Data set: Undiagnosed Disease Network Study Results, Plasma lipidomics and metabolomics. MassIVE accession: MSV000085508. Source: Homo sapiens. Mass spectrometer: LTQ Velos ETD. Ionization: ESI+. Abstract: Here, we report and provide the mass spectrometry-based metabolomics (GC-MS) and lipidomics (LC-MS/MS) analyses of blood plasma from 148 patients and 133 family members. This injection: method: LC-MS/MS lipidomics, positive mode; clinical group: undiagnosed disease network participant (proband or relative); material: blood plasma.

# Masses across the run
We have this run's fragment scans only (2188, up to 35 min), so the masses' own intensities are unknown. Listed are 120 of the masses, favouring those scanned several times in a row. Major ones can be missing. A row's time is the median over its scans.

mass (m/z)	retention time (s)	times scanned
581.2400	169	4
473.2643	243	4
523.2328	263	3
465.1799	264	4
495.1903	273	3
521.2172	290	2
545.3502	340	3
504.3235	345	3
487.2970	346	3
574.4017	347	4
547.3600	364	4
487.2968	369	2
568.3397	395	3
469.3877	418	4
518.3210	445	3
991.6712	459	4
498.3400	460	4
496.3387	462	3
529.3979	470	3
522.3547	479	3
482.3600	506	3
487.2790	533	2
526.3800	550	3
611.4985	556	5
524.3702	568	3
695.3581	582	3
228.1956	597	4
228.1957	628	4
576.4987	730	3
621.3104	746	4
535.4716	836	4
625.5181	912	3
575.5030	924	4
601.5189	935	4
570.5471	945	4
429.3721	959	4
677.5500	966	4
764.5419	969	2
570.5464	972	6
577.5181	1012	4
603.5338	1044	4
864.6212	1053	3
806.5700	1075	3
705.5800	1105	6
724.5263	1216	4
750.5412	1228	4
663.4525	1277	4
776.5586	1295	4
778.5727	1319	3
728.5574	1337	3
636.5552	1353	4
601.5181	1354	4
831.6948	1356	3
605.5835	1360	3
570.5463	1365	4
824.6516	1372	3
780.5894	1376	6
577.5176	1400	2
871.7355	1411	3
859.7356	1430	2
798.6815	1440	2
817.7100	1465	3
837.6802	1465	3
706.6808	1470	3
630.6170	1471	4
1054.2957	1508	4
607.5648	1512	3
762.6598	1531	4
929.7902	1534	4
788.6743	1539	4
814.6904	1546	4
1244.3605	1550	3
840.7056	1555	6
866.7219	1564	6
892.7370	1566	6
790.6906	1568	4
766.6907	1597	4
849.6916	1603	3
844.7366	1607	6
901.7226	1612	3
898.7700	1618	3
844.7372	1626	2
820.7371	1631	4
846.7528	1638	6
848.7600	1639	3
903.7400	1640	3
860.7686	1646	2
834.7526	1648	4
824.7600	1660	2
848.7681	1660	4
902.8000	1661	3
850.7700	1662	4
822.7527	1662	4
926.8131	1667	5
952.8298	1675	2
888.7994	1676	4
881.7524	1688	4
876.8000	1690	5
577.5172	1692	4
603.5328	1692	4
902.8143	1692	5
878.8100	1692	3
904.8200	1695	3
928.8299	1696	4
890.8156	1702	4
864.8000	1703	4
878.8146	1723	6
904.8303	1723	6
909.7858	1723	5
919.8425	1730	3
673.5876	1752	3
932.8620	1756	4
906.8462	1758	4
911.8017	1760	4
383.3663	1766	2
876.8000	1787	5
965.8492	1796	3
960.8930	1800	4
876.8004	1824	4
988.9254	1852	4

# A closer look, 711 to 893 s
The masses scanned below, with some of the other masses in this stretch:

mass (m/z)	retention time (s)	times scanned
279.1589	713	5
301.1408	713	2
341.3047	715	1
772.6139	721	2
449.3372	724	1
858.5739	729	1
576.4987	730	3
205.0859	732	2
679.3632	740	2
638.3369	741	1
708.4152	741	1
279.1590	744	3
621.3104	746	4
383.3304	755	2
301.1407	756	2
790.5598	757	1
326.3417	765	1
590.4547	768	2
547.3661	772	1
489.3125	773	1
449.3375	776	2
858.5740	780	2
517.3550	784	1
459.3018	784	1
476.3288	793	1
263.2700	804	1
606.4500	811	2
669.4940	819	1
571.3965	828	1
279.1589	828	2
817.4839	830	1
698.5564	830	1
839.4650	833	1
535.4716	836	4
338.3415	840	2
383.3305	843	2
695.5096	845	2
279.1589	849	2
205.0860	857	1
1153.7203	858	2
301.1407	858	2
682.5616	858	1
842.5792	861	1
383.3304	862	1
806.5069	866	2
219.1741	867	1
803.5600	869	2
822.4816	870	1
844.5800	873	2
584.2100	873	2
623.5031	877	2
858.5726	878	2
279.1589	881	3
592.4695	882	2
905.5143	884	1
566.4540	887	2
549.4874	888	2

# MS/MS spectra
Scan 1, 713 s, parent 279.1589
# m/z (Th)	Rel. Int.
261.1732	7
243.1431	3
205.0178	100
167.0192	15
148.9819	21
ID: The ion is C16H23O4+. A better scan would help confirm this. Much of the strong signal is not assigned to this ion.

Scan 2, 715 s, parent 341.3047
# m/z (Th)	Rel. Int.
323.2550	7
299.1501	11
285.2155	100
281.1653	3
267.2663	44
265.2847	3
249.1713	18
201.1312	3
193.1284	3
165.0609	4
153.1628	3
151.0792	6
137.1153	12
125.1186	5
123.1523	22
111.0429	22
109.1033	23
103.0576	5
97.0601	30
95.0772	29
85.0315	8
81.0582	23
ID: Tentative composition C21H41O3+. A better scan would help confirm this. Much of the strong signal is not assigned to this ion.

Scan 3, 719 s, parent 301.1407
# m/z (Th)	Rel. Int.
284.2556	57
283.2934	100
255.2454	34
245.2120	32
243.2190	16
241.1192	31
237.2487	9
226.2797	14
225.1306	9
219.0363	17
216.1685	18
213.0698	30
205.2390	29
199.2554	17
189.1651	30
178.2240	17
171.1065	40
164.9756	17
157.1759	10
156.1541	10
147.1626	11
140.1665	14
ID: Tentative composition C16H22NaO4+. A better scan would help confirm this. Much of the strong signal is not assigned to this ion.

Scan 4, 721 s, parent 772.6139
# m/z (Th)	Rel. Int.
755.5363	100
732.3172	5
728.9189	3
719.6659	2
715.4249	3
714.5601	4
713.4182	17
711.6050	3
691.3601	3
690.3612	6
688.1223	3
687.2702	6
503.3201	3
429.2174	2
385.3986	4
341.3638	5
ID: Tentative composition C40H86NO12+. A better scan would help confirm this. Much of the strong signal is not assigned to this ion.

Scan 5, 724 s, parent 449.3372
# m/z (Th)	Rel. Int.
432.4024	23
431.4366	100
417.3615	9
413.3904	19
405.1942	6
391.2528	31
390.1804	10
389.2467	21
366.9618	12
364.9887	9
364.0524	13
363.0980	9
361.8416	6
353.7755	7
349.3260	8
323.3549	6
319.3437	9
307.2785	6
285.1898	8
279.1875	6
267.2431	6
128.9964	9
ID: Tentative composition C26H45N2O4+. A better scan would help confirm this. Much of the strong signal is not assigned to this ion.

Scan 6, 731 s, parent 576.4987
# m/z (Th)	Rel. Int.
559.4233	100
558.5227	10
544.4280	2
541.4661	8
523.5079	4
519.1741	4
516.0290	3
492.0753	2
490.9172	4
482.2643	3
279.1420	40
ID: Tentative composition C36H66NO4+. A better scan would help confirm this. Much of the strong signal is not assigned to this ion.

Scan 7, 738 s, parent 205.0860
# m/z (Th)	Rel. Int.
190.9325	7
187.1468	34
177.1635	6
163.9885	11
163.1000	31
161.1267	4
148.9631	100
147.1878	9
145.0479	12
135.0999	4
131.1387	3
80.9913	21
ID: Tentative composition C12H13O3+. A better scan would help confirm this. Much of the strong signal is not assigned to this ion.

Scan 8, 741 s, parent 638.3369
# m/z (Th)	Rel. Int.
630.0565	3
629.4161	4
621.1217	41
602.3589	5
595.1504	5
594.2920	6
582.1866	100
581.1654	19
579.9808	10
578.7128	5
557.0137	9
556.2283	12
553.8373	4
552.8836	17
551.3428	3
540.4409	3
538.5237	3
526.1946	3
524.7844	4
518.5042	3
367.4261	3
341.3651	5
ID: Tentative composition C33H54NO7P2+. This ion alone may not settle the call. Much of the strong signal is not assigned to this ion.

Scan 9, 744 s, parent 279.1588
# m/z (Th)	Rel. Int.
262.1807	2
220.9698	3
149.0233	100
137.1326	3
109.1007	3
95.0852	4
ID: Ion C16H23O4+, likely [M+H]+ of C16H22O4; structure open. Estimated probability 0.95.
Fragment ions:
  149.0233 C8H5O3+ (loss of C8H18O)

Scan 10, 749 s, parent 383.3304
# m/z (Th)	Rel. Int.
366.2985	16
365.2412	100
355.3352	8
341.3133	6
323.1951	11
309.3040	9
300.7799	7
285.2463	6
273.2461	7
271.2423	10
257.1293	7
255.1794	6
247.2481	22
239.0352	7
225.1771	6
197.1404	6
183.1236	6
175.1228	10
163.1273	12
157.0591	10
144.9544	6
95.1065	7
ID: Tentative composition C27H43O+. A better scan would help confirm this.

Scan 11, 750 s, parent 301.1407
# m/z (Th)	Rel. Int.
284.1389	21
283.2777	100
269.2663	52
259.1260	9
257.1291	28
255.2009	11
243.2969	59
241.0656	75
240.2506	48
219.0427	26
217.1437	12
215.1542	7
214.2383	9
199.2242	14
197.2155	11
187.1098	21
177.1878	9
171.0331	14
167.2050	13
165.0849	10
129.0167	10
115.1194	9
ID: The ion is C16H22NaO4+. This ion alone may not settle the call. Much of the strong signal is not assigned to this ion.

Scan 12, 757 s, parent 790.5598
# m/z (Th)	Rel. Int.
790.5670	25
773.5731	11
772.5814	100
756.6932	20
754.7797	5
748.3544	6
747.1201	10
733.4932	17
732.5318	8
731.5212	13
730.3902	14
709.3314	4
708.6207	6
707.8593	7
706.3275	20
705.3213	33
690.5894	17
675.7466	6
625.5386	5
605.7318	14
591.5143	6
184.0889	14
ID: Tentative composition C42H81NO10P+. A better scan would help confirm this. Much of the strong signal is not assigned to this ion.

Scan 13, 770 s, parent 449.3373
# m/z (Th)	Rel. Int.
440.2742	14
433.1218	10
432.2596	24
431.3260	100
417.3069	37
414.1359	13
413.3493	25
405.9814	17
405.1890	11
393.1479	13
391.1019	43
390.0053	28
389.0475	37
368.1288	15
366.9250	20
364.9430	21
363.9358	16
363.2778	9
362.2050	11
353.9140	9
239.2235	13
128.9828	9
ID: Tentative composition C26H45N2O4+. Much of the strong signal is not assigned to this ion.

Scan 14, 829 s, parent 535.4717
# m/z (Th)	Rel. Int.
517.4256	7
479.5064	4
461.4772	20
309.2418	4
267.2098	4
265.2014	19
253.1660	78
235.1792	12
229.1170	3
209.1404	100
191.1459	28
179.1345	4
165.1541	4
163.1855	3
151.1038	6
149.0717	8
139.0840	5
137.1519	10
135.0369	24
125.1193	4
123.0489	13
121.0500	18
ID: The ion is C34H63O4+. A better scan would help confirm this.

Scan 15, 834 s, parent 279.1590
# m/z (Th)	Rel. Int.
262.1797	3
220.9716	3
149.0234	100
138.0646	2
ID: Ion C16H23O4+, likely [M+H]+ of C16H22O4; structure open. Estimated probability 0.77. Class: Benzene and substituted derivatives.
Chance of each structure for C16H22O4 [M+H]+:
  Dibutyl phthalate, CCCCOC(=O)c1ccccc1C(=O)OCCCC (0.27)
  Diisobutyl phthalate, CC(C)COC(=O)c1ccccc1C(=O)OCC(C)C (0.07)
  Octyl hydrogen phthalate, CCCCCCCCOC(=O)c1ccccc1C(=O)O (0.05)
  none of these (0.61)
Fragment ions:
  149.0234 C8H5O3+ (loss of C8H18O)

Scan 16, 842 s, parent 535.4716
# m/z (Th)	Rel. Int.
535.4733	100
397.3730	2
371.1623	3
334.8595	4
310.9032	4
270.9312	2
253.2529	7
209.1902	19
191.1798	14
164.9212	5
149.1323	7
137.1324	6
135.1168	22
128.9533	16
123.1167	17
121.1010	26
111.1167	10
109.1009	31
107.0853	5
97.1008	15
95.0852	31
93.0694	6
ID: Tentative composition C34H63O4+.
Fragment ions:
  93.0694 C7H9+
  95.0852 C7H11+
  97.1008 C7H13+
  107.0853 C8H11+
  109.1009 C8H13+
  111.1167 C8H15+
  121.1010 C9H13+
  123.1167 C9H15+
  135.1168 C10H15+
  137.1324 C10H17+
  149.1323 C11H17+
  191.1798 C14H23+
  209.1902 C14H25O+
  253.2529 C17H33O+
  535.4733 C34H63O4+ precursor

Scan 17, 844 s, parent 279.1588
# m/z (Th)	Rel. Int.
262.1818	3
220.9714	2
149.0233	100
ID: Ion C16H23O4+, likely [M+H]+ of C16H22O4; structure open. Estimated probability 0.98.
Fragment ions:
  149.0233 C8H5O3+ (loss of C8H18O)

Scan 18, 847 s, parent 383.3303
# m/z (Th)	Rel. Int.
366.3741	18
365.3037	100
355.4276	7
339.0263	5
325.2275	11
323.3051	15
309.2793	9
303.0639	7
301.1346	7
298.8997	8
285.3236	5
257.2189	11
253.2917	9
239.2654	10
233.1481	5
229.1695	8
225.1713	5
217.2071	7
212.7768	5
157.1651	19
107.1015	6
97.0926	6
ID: Tentative composition C27H43O+. A better scan would help confirm this.

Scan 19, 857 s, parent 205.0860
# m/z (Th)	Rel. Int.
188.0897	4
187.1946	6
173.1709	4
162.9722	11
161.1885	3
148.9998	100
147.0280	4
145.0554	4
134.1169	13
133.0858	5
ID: Tentative composition C12H13O3+. A better scan would help confirm this. Much of the strong signal is not assigned to this ion.

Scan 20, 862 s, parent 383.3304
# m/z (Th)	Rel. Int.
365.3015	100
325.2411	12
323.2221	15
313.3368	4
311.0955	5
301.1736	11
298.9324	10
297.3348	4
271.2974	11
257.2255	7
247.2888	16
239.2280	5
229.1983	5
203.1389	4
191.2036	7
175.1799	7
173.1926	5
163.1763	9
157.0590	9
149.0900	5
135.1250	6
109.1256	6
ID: Tentative composition C27H43O+. A better scan would help confirm this. Much of the strong signal is not assigned to this ion.

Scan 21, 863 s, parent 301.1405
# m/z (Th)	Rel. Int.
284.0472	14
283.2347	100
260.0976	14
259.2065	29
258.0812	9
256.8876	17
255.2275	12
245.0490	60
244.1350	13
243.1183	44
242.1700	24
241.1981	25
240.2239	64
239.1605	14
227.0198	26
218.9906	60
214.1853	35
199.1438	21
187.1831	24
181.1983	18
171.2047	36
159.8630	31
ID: Tentative composition C16H22NaO4+. A better scan would help confirm this. Much of the strong signal is not assigned to this ion.

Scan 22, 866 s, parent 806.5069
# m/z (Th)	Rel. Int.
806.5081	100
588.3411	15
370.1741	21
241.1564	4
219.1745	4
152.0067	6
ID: [M+Na]+ of C48H69N3O6; a weak lead is CC(C)Cc1cc(Cn2c(=O)n(Cc3cc(CC(C)C)c(O)c(C(C)(C)C)c3)c(=O)n(Cc3cc(CC(C)C)c(O)c(C(C)(C)C)c3)c2=O)cc(C(C)(C)C)c1O or something close to it. Estimated probability 0.51.
Fragment ions:
  152.0067 C3H3N3NaO3+
  219.1745 C15H23O+
  241.1564 C15H22NaO+
  370.1741 C18H25N3NaO4+
  806.5081 C48H69N3NaO6+ precursor

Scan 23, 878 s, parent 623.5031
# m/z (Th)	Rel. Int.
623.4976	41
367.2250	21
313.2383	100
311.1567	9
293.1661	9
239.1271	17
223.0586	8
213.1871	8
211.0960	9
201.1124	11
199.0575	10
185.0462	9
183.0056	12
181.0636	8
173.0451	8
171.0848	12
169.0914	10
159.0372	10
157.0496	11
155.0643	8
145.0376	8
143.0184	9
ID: Ion C41H67O4+, likely [M+H-H2O]+ of C41H68O5; structure open. A better scan would help confirm this. Estimated probability 0.90.
Fragment ions:
  157.0496 C7H9O4+
  201.1124 C10H17O4+
  211.0960 C11H15O4+
  239.1271 C13H19O4+
  313.2383 C18H33O4+
  623.4976 C41H67O4+ precursor

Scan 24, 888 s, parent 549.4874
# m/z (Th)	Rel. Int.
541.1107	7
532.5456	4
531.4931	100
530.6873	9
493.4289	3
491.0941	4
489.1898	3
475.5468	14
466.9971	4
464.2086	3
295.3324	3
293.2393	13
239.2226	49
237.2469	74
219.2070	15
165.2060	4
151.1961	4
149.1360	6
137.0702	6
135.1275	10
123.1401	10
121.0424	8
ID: The ion is C35H65O4+. A better scan would help confirm this. Much of the strong signal is not assigned to this ion.

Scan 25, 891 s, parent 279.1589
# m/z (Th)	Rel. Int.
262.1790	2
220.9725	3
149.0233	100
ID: Ion C16H23O4+, likely [M+H]+ of C16H22O4; structure open. Estimated probability 0.77.
Chance of each structure for C16H22O4 [M+H]+:
  Dibutyl phthalate, CCCCOC(=O)c1ccccc1C(=O)OCCCC (0.27)
  Diisobutyl phthalate, CC(C)COC(=O)c1ccccc1C(=O)OCC(C)C (0.06)
  Octyl hydrogen phthalate, CCCCCCCCOC(=O)c1ccccc1C(=O)O (0.06)
  none of these (0.61)
Fragment ions:
  149.0233 C8H5O3+ (loss of C8H18O)

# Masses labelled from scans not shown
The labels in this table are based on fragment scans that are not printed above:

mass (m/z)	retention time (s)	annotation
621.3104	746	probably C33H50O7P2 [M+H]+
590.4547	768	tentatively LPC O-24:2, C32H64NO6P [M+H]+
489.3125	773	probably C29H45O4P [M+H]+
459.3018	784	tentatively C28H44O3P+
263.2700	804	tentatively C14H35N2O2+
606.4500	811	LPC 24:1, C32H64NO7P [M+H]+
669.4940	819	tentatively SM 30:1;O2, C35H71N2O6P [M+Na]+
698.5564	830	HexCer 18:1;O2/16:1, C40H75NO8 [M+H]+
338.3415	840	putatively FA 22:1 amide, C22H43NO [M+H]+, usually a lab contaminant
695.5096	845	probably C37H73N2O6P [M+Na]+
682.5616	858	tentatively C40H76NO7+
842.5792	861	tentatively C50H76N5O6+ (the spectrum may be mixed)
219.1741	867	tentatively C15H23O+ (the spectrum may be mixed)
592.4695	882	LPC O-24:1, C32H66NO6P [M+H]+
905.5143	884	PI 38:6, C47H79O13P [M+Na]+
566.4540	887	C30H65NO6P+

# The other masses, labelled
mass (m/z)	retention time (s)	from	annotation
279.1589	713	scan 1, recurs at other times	probably C16H23O4+ (the spectrum may be mixed) (perhaps background, or a peak's tail)
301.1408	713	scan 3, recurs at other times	tentatively C16H22NaO4+ (the spectrum may be mixed) (perhaps background, or a peak's tail)
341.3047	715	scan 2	tentatively C21H41O3+ (the spectrum may be mixed)
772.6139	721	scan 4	tentatively C40H86NO12+ (the spectrum may be mixed)
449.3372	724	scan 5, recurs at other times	tentatively C26H45N2O4+ (the spectrum may be mixed) (perhaps background, or a peak's tail)
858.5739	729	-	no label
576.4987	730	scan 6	tentatively C36H66NO4+ (the spectrum may be mixed)
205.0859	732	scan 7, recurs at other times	tentatively C12H13O3+ (the spectrum may be mixed) (perhaps background, or a peak's tail)
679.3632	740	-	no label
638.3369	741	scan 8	tentatively C33H54NO7P2+ (the spectrum may be mixed)
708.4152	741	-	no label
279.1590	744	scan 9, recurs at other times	probably C16H22O4 [M+H]+ (perhaps background, or a peak's tail)
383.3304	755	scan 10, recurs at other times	tentatively C27H43O+ (perhaps background, or a peak's tail)
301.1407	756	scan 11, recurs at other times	probably C16H22NaO4+ (the spectrum may be mixed) (perhaps background, or a peak's tail)
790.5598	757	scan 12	tentatively C42H81NO10P+ (the spectrum may be mixed)
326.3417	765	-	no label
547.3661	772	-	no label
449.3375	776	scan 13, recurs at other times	tentatively C26H45N2O4+ (the spectrum may be mixed) (perhaps background, or a peak's tail)
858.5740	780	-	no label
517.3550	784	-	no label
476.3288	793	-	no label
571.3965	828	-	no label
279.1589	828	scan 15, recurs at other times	probably C16H22O4 [M+H]+ (perhaps background, or a peak's tail)
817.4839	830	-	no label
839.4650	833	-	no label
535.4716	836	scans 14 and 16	probably C34H63O4+
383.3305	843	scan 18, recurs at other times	tentatively C27H43O+ (perhaps background, or a peak's tail)
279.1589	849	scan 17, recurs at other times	probably C16H22O4 [M+H]+ (perhaps background, or a peak's tail)
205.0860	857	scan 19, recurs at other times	tentatively C12H13O3+ (the spectrum may be mixed) (perhaps background, or a peak's tail)
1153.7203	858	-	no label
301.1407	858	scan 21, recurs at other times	tentatively C16H22NaO4+ (the spectrum may be mixed) (perhaps background, or a peak's tail)
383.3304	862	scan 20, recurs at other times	tentatively C27H43O+ (the spectrum may be mixed) (perhaps background, or a peak's tail)
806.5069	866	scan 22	tentatively CC(C)Cc1cc(Cn2c(=O)n(Cc3cc(CC(C)C)c(O)c(C(C)(C)C)c3)c(=O)n(Cc3cc(CC(C)C)c(O)c(C(C)(C)C)c3)c2=O)cc(C(C)(C)C)c1O or an isomer, C48H69N3O6 [M+Na]+, usually a lab contaminant
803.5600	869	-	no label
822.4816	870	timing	probably [M+K]+ of the molecule that gives 806.5069 (C48H69N3O6), usually a lab contaminant
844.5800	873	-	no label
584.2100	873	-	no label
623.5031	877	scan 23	probably C41H68O5 [M+H-H2O]+
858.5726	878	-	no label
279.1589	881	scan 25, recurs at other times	probably C16H22O4 [M+H]+ (perhaps background, or a peak's tail)
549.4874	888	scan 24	probably C35H65O4+ (the spectrum may be mixed)

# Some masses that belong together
- At 866 s, 2 masses probably come from one molecule, tentatively CC(C)Cc1cc(Cn2c(=O)n(Cc3cc(CC(C)C)c(O)c(C(C)(C)C)c3)c(=O)n(Cc3cc(CC(C)C)c(O)c(C(C)(C)C)c3)c2=O)cc(C(C)(C)C)c1O or an isomer (C48H69N3O6), usually a lab contaminant: 806.5069 [M+Na]+ and 822.4816 [M+K]+.